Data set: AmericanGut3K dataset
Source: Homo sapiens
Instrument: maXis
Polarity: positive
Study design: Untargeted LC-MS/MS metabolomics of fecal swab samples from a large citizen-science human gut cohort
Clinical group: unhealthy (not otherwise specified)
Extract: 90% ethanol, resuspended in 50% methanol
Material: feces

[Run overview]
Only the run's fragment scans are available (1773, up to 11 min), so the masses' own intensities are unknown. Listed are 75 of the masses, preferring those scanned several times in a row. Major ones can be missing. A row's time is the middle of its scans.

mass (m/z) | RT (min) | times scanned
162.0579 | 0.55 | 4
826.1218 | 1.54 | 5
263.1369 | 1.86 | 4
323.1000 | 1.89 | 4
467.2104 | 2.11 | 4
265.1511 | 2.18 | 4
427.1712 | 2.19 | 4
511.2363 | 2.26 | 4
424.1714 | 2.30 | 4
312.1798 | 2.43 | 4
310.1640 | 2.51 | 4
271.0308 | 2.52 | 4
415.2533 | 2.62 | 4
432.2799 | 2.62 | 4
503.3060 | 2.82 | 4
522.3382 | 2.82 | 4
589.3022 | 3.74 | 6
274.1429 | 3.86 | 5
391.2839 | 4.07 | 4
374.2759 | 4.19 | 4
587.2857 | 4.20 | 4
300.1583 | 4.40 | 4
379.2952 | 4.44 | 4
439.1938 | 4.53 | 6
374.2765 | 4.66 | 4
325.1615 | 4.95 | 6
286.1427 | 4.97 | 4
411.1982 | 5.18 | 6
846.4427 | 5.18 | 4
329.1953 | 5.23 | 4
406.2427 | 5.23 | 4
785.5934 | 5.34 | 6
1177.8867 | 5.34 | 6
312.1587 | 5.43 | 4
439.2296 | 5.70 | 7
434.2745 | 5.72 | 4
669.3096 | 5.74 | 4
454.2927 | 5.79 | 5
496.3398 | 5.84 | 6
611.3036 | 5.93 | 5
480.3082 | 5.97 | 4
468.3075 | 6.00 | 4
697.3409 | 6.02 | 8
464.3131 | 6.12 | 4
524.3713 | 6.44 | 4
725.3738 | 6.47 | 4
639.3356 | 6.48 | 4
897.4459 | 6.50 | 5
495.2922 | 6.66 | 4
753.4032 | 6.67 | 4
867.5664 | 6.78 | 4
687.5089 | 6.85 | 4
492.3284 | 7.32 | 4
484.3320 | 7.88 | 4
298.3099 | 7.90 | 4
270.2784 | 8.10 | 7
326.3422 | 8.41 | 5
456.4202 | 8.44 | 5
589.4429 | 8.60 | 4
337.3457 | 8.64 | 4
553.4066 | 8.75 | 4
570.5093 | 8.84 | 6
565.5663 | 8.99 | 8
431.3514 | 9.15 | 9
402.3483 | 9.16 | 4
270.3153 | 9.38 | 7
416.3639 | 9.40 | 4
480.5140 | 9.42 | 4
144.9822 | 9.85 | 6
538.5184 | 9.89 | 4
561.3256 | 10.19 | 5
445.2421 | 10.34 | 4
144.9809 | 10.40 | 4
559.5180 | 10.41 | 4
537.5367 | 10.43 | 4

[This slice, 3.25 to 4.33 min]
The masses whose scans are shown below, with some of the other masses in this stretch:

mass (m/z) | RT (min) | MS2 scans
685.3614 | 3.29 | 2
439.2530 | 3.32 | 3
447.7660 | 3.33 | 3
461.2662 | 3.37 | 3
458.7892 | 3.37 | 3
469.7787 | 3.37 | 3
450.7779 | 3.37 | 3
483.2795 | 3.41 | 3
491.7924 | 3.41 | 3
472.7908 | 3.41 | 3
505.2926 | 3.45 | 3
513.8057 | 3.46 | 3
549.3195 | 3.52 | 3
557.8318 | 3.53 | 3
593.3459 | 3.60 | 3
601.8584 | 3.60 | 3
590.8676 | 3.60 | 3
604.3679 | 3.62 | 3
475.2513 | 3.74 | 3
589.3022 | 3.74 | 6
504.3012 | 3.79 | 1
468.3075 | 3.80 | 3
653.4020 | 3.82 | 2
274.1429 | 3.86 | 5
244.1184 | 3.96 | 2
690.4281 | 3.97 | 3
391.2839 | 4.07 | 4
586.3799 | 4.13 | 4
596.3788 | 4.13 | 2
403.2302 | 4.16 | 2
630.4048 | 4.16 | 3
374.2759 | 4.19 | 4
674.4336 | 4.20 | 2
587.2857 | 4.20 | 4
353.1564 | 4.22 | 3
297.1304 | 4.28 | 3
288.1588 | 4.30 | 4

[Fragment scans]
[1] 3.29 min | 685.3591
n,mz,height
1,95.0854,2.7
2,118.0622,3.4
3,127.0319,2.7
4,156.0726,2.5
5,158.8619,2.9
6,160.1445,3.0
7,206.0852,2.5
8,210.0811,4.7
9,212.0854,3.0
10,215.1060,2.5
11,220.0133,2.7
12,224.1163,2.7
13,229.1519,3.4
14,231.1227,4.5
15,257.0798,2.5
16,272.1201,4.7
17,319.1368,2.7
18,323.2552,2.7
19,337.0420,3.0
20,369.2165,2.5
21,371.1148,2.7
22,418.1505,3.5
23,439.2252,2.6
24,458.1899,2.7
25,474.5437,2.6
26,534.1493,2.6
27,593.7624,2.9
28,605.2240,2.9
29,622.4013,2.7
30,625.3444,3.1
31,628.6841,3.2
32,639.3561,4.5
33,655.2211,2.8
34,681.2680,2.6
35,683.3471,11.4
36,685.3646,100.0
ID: Fragments with one fitting formula: 160.1445 C7H18N3O+, 95.0854 C7H11+.

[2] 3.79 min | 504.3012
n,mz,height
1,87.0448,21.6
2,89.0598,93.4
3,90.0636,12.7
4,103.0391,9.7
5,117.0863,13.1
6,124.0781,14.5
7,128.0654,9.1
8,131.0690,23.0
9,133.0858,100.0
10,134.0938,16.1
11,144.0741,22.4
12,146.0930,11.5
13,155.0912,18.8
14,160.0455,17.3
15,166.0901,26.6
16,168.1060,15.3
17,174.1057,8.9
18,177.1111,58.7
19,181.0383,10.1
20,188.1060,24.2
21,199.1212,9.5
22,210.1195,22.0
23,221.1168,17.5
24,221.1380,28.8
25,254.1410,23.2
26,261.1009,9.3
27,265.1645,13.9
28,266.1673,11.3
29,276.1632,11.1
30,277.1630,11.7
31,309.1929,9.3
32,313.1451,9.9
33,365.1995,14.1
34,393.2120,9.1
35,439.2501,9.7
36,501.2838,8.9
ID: Ion formula C21H46NO12+; adduct and structure open. (p = 0.93).
Peak formulas, by exact mass:
- 439.2501 C20H39O10+
- 393.2120 C18H33O9+
- 277.1630 C13H25O6+
- 265.1645 C12H25O6+
- 221.1380 C10H21O5+
- 221.1168 C13H17O3+
- 188.1060 C12H14NO+
- 177.1111 C8H17O4+
- 133.0858 C6H13O3+
- 131.0690 C6H11O3+
- 103.0391 C4H7O3+
- 89.0598 C4H9O2+
- 87.0448 C4H7O2+

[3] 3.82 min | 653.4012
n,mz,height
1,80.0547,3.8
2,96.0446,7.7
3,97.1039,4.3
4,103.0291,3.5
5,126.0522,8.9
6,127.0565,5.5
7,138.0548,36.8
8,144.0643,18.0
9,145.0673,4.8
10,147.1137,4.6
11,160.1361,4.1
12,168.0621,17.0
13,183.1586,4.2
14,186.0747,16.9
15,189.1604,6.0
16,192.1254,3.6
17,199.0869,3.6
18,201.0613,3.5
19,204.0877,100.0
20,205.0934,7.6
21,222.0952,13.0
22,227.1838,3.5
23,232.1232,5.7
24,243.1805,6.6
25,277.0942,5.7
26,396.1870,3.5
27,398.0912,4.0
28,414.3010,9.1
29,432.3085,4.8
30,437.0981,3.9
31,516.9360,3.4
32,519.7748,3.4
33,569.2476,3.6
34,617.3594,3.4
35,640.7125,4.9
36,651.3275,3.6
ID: Ion C34H57N2O10+, likely [M+H]+ of C34H56N2O10; structure open. (p = 0.91). Likely class: Steroids and steroid derivatives.
Peak formulas, by exact mass:
- 432.3085 C26H42NO4+
- 414.3010 C26H40NO3+
- 277.0942 C17H13N2O2+
- 222.0952 C8H16NO6+
- 189.1604 C9H21N2O2+
- 186.0747 C8H12NO4+
- 144.0643 C6H10NO3+
- 138.0548 C7H8NO2+
- 96.0446 C5H6NO+

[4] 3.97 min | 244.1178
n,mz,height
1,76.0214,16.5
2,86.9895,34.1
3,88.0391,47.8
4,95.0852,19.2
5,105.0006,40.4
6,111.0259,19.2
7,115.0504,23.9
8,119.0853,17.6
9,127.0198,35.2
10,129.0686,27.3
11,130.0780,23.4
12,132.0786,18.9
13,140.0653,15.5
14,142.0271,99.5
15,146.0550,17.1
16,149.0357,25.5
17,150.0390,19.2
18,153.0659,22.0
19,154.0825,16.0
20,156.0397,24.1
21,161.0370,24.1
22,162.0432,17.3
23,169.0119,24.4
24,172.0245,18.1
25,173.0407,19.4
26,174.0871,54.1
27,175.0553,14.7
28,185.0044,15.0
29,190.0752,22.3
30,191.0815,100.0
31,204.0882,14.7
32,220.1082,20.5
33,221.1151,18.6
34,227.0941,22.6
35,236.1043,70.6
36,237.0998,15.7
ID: Fragments with one fitting formula: 95.0852 C7H11+, 88.0391 C3H6NO2+.

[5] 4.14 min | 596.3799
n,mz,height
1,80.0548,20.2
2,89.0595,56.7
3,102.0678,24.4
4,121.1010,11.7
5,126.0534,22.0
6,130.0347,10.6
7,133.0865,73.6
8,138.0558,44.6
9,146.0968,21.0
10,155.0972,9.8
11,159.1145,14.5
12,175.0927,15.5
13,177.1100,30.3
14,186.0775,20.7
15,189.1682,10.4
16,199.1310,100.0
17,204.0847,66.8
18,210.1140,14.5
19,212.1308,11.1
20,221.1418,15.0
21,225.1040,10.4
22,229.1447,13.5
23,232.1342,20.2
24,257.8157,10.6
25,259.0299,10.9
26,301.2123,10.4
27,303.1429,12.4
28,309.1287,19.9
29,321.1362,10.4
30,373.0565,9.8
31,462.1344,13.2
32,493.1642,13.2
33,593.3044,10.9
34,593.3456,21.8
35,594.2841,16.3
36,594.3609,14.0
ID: Tentative composition C32H54NO9+. A better scan would help confirm this. (p = 0.70).
Peak formulas, by exact mass:
- 303.1429 C14H23O7+
- 204.0847 C8H14NO5+
- 199.1310 C11H19O3+
- 146.0968 C10H12N+
- 126.0534 C6H8NO2+
- 121.1010 C9H13+
Possible structures for C32H53NO9 [M+H]+ (probability):
- CC(=O)NC1C(OC2CCC3(C)C(C2)CC(O)C2C3CCC3(C)C(C(C)CCC(=O)O)CCC23)OC(CO)C(O)C1O (19%)
- CC(=O)NC1C(OC2CCC3(C)C(CCC4C3CC(O)C3(C)C(C(C)CCC(=O)O)CCC43)C2)OC(CO)C(O)C1O (8%)
- CC(=O)NC1C(OC2CCC3(C)C(C2)C(O)CC2C4CCC(C(C)CCC(=O)O)C4(C)CCC23)OC(CO)C(O)C1O (7%)
- CC(=O)NC1C(OC2CC3CC(O)CCC3(C)C3CCC4(C)C(C(C)CCC(=O)O)CCC4C23)OC(CO)C(O)C1O (5%)
- CC(=O)NC1C(OC2CC3C4CCC(C(C)CCC(=O)O)C4(C)CCC3C3(C)CCC(O)CC23)OC(CO)C(O)C1O (4%)
- none of these (57%)

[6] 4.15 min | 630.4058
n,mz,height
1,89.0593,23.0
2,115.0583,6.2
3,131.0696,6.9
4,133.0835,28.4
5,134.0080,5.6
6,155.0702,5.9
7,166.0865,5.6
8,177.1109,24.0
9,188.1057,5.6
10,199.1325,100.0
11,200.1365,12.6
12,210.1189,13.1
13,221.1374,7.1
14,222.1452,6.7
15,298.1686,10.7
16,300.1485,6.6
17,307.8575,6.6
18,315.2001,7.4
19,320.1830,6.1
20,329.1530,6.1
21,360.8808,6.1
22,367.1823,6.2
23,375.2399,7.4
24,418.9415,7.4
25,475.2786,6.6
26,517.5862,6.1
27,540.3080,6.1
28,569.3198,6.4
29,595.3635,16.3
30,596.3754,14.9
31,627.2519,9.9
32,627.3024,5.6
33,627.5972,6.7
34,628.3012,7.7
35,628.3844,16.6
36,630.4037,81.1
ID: Ion C29H60NO13+, likely [M+NH4]+ of C29H56O13; structure open. A better scan would help confirm this. (p = 0.78).
Peak formulas, by exact mass:
- 630.4037 C29H60NO13+ (precursor)
- 595.3635 C29H55O12+ (loss of H2O + NH3)
- 329.1530 C23H21O2+
- 320.1830 C18H26NO4+
- 221.1374 C10H21O5+
- 199.1325 C11H19O3+
- 188.1057 C12H14NO+
- 177.1109 C8H17O4+
- 166.0865 C9H12NO2+
- 155.0702 C8H11O3+
- 131.0696 C6H11O3+
- 89.0593 C4H9O2+

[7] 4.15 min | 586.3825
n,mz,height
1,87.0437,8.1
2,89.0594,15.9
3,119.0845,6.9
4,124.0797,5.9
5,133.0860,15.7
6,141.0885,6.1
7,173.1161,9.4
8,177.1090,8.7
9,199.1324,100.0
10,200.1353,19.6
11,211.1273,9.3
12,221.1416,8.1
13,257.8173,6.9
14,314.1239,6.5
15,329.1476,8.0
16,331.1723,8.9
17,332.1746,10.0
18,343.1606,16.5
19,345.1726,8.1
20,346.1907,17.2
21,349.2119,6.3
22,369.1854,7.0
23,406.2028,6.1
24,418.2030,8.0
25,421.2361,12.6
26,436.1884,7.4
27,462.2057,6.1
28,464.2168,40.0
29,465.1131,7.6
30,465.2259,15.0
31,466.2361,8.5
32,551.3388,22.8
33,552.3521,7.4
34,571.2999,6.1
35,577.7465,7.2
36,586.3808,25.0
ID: Tentative composition C27H56NO12+. A better scan would help confirm this. (p = 0.75).
Peak formulas, by exact mass:
- 586.3808 C27H56NO12+ (precursor)
- 551.3388 C27H51O11+ (loss of H2O + NH3)
- 345.1726 C13H29O10+
- 343.1606 C13H27O10+
- 314.1239 C14H20NO7+
- 199.1324 C11H19O3+
- 173.1161 C9H17O3+
- 133.0860 C6H13O3+
- 119.0845 C9H11+
- 89.0594 C4H9O2+
- 87.0437 C4H7O2+

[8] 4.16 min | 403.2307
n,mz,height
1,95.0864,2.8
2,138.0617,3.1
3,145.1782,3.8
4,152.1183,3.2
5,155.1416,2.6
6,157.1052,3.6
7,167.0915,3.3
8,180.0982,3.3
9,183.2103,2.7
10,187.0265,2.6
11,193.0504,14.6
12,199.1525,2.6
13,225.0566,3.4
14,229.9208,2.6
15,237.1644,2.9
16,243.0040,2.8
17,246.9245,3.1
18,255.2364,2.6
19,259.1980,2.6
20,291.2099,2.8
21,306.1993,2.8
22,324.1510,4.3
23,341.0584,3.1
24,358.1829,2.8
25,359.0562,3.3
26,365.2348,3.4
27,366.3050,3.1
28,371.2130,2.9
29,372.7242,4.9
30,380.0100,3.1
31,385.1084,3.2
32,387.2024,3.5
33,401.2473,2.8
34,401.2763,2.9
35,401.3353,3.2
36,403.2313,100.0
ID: Tentative composition C24H35O3S+. A better scan would help confirm this.

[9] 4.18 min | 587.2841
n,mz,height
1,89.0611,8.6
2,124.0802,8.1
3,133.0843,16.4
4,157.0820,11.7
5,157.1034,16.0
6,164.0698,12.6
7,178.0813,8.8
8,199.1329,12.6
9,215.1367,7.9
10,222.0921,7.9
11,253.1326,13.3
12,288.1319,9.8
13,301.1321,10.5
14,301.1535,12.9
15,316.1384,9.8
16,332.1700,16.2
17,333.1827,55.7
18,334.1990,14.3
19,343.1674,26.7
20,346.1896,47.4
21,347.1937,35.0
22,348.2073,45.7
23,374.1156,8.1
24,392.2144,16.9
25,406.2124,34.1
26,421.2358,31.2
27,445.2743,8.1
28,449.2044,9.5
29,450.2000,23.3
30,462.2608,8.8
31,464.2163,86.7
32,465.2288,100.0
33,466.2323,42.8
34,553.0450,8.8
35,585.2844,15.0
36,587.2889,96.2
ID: Tentative composition C33H39N4O6+. (p = 0.57). Likely class: Tetrapyrroles and derivatives.
Peak formulas, by exact mass:
- 464.2163 C26H30N3O5+ (loss of C7H9NO)
- 450.2000 C25H28N3O5+ (loss of C8H11NO)
- 449.2044 C26H29N2O5+ (loss of C7H10N2O)
- 445.2743 C30H37O3+ (loss of C3H2N4O3)
- 392.2144 C20H30N3O5+ (loss of C13H9NO)
- 348.2073 C22H26N3O+
- 346.1896 C22H24N3O+
- 343.1674 C24H23O2+
- 334.1990 C19H28NO4+
- 333.1827 C23H25O2+
- 301.1535 C17H21N2O3+
- 301.1321 C20H17N2O+
- 288.1319 C15H18N3O3+
- 253.1326 C16H17N2O+
- 222.0921 C15H12NO+
- 215.1367 C10H19N2O3+
- 199.1329 C11H19O3+
- 178.0813 C5H12N3O4+
- 164.0698 C9H10NO2+
Possible structures for C33H38N4O6 [M+H]+ (probability):
- C=CC1=C(C)C(Cc2[nH]c(C=c3[nH]c(=CC4=NC(=O)C(C)C4=CC)c(C)c3CCC(=O)O)c(CCC(=O)O)c2C)NC1=O (38%)
- Phycourobilin, C=CC1=C(C)C(CC2=NC(=Cc3[nH]c(CC4NC(=O)C(C)=C4C=C)c(C)c3CCC(=O)O)C(CCC(=O)O)=C2C)NC1=O (3%)
- none of these (59%)

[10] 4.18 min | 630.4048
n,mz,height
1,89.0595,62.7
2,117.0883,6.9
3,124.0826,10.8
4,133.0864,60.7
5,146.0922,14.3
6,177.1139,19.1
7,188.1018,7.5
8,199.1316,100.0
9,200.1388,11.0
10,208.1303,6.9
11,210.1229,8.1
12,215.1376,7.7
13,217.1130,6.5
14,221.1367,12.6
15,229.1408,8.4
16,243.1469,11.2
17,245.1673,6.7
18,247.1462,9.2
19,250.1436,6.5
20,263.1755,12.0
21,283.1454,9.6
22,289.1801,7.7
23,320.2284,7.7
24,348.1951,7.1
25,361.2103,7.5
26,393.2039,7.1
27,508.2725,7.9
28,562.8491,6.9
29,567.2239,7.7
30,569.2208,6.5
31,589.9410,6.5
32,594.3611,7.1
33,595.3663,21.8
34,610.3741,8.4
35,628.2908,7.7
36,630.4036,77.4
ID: Ion C29H60NO13+, likely [M+NH4]+ of C29H56O13; structure open. A better scan would help confirm this. (p = 0.77).
Peak formulas, by exact mass:
- 630.4036 C29H60NO13+ (precursor)
- 595.3663 C29H55O12+ (loss of H2O + NH3)
- 289.1801 C18H25O3+
- 283.1454 C22H19+
- 250.1436 C14H20NO3+
- 247.1462 C19H19+
- 229.1408 C12H21O4+
- 221.1367 C10H21O5+
- 199.1316 C11H19O3+
- 133.0864 C6H13O3+
- 89.0595 C4H9O2+

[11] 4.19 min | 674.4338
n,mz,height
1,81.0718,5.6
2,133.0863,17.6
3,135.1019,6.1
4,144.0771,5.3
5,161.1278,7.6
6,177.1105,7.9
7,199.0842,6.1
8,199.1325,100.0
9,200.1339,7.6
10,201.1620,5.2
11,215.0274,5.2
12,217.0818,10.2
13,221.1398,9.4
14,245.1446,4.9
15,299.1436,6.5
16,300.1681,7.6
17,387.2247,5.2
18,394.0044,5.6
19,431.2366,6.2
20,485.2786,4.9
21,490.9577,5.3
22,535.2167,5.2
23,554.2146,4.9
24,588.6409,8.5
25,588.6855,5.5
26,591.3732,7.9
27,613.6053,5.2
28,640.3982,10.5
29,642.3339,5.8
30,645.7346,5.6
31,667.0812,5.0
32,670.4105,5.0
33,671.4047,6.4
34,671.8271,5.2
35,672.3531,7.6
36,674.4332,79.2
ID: Ion C31H64NO14+, likely [M+NH4]+ of C31H60O14; structure open. A better scan would help confirm this. (p = 0.71).
Peak formulas, by exact mass:
- 674.4332 C31H64NO14+ (precursor)
- 591.3732 C30H55O11+
- 299.1436 C22H19O+
- 201.1620 C15H21+
- 199.1325 C11H19O3+
- 177.1105 C8H17O4+
- 135.1019 C6H15O3+
- 133.0863 C6H13O3+

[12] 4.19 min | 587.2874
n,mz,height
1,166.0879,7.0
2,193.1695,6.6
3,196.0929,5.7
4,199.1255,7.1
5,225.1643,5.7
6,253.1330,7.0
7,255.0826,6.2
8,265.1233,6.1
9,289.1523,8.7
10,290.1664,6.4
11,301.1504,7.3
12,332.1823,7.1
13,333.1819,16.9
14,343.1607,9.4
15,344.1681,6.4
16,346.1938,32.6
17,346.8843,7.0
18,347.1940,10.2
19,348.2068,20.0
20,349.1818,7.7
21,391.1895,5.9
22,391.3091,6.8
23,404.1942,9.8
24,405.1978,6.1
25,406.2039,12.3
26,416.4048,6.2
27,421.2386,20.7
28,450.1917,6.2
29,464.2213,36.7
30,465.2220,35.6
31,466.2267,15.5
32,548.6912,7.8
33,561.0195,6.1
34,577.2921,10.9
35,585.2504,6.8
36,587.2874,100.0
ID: Ion C33H39N4O6+, likely [M+H]+ of C33H38N4O6; structure open. (p = 0.83). Likely class: Tetrapyrroles and derivatives. A better scan would help confirm this.
Peak formulas, by exact mass:
- 587.2874 C33H39N4O6+ (precursor)
- 465.2220 C28H33O6+ (loss of C5H6N4)
- 464.2213 C31H30NO3+ (loss of C2H9N3O3)
- 404.1942 C24H26N3O3+ (loss of C9H13NO3)
- 348.2068 C22H26N3O+
- 347.1940 C19H27N2O4+
- 346.1938 C15H28N3O6+
- 343.1607 C14H23N4O6+
- 301.1504 C12H21N4O5+
- 289.1523 C16H21N2O3+
- 265.1233 C18H17O2+
- 253.1330 C16H17N2O+
- 225.1643 C17H21+
- 196.0929 C5H14N3O5+
- 193.1695 C12H21N2+
Possible structures for C33H38N4O6 [M+H]+ (probability):
- C=CC1=C(C)C(Cc2[nH]c(C=c3[nH]c(=CC4=NC(=O)C(C)C4=CC)c(C)c3CCC(=O)O)c(CCC(=O)O)c2C)NC1=O (38%)
- none of these (62%)

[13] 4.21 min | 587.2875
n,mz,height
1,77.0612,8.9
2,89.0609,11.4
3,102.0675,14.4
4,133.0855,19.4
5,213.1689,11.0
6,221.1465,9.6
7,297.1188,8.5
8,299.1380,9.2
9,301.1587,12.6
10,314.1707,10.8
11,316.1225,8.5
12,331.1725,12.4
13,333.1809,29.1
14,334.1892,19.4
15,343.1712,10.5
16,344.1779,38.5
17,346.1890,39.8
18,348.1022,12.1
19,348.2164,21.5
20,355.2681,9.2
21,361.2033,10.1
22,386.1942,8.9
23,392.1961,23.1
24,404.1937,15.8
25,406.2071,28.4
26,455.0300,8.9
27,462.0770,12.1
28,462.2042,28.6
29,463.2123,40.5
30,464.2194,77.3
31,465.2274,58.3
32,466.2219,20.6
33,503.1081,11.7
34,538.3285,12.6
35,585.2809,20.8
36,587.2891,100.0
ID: Ion C33H39N4O6+, likely [M+H]+ of C33H38N4O6; structure open. (p = 0.87). Likely class: Tetrapyrroles and derivatives. A better scan would help confirm this.
Peak formulas, by exact mass:
- 587.2891 C33H39N4O6+ (precursor)
- 404.1937 C24H26N3O3+ (loss of C9H13NO3)
- 392.1961 C23H26N3O3+ (loss of C10H13NO3)
- 386.1942 C22H28NO5+
- 361.2033 C22H25N4O+
- 348.2164 C20H30NO4+
- 346.1890 C22H24N3O+
- 344.1779 C15H26N3O6+
- 334.1892 C21H24N3O+
- 314.1707 C14H24N3O5+
- 301.1587 C22H21O+
- 299.1380 C17H19N2O3+
- 297.1188 C12H17N4O5+
- 213.1689 C10H21N4O+
Possible structures for C33H38N4O6 [M+H]+ (probability):
- C=CC1=C(C)C(Cc2[nH]c(C=c3[nH]c(=CC4=NC(=O)C(C)C4=CC)c(C)c3CCC(=O)O)c(CCC(=O)O)c2C)NC1=O (37%)
- none of these (63%)

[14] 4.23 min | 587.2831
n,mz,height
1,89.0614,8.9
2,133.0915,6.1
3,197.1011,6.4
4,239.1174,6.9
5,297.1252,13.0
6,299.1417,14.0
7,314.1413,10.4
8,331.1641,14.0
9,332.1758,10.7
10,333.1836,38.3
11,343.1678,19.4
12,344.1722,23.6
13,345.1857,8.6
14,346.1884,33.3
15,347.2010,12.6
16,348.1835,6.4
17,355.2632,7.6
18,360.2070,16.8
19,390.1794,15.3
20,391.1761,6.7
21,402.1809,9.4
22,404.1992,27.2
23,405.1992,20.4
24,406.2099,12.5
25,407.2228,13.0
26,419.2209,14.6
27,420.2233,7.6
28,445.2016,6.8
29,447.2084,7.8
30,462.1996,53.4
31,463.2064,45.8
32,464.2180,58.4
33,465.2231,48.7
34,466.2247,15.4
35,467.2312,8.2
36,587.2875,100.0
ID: Ion C33H39N4O6+, likely [M+H]+ of C33H38N4O6; structure open. (p = 0.93). Likely class: Tetrapyrroles and derivatives.
Peak formulas, by exact mass:
- 587.2875 C33H39N4O6+ (precursor)
- 467.2312 C30H31N2O3+ (loss of C3H8N2O3)
- 463.2064 C28H31O6+ (loss of C5H8N4)
- 462.1996 C26H28N3O5+ (loss of C7H11NO)
- 447.2084 C30H27N2O2+
- 407.2228 C27H27N4+ (loss of C6H12O6)
- 406.2099 C24H28N3O3+ (loss of C9H11NO3)
- 405.1992 C21H29N2O6+ (loss of C12H10N2)
- 404.1992 C29H26NO+ (loss of C4H13N3O5)
- 402.1809 C24H24N3O3+ (loss of C9H15NO3)
- 390.1794 C23H24N3O3+ (loss of C10H15NO3)
- 360.2070 C23H26N3O+
- 347.2010 C24H27O2+
- 346.1884 C22H24N3O+
- 345.1857 C24H25O2+
- 343.1678 C24H23O2+
- 333.1836 C23H25O2+
- 332.1758 C21H22N3O+
- 331.1641 C18H23N2O4+
- 299.1417 C22H19O+
- 297.1252 C22H17O+
- 239.1174 C15H15N2O+

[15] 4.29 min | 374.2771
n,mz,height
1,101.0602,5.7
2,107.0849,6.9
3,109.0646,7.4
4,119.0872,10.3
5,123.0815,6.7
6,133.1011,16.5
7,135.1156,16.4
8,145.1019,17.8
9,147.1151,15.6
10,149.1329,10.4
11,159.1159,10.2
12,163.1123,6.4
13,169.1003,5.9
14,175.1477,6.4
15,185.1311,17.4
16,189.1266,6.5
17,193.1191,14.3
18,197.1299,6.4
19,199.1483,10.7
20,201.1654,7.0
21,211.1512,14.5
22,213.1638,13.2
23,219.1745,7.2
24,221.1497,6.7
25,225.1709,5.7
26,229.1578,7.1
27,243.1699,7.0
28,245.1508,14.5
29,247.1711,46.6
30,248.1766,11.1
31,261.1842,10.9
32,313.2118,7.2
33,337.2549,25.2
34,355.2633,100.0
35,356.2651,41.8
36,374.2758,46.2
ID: Fragments with one fitting formula: 169.1003 C13H13+, 163.1123 C11H15O+, 159.1159 C12H15+, 149.1329 C11H17+, 133.1011 C10H13+, 107.0849 C8H11+, 101.0602 C5H9O2+.

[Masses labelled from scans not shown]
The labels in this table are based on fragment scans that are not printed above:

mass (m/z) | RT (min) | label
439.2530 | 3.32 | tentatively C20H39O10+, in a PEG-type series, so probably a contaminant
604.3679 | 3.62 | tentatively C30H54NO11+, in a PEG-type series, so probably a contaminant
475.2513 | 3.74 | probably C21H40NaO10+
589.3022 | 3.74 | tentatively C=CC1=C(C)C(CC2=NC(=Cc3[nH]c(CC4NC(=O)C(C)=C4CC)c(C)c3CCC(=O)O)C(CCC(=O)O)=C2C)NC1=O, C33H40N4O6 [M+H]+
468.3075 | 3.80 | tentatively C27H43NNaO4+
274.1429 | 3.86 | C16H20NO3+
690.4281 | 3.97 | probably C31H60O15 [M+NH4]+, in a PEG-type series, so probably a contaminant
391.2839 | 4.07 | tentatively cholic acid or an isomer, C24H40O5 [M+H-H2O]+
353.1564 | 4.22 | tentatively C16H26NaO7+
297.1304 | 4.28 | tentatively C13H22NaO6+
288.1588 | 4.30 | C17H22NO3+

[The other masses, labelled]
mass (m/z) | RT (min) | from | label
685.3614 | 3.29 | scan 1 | unknown
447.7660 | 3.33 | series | probably a PEG-type polymer or detergent, in a series with steps of C2H4O
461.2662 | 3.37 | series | probably a PEG-type polymer or detergent, in a series with steps of C2H4O
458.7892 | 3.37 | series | probably a PEG-type polymer or detergent, in a series with steps of C2H4O
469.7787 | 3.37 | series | probably a PEG-type polymer or detergent, in a series with steps of C2H4O
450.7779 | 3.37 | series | probably a PEG-type polymer or detergent, in a series with steps of C2H4O
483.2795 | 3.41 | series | probably a PEG-type polymer or detergent, in a series with steps of C2H4O
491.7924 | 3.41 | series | probably a PEG-type polymer or detergent, in a series with steps of C2H4O
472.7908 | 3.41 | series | probably a PEG-type polymer or detergent, in a series with steps of C2H4O
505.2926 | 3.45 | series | probably a PEG-type polymer or detergent, in a series with steps of C2H4O
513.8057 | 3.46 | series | probably a PEG-type polymer or detergent, in a series with steps of C2H4O
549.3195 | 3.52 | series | probably a PEG-type polymer or detergent, in a series with steps of C2H4O
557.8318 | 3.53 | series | probably a PEG-type polymer or detergent, in a series with steps of C2H4O
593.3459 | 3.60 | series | probably a PEG-type polymer or detergent, in a series with steps of C2H4O
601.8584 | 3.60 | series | probably a PEG-type polymer or detergent, in a series with steps of C2H4O
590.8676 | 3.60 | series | probably a PEG-type polymer or detergent, in a series with steps of C2H4O
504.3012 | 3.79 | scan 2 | C21H46NO12+
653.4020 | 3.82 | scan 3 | probably C34H56N2O10 [M+H]+
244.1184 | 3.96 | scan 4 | unknown
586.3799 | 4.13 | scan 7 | tentatively C27H56NO12+, in a PEG-type series, so probably a contaminant
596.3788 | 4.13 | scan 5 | tentatively C32H54NO9+
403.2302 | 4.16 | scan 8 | tentatively C24H35O3S+
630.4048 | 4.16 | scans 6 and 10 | probably C29H56O13 [M+NH4]+, in a PEG-type series, so probably a contaminant
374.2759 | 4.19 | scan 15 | unknown
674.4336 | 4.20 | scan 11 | probably C31H60O14 [M+NH4]+, in a PEG-type series, so probably a contaminant
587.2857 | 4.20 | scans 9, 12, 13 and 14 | probably C33H38N4O6 [M+H]+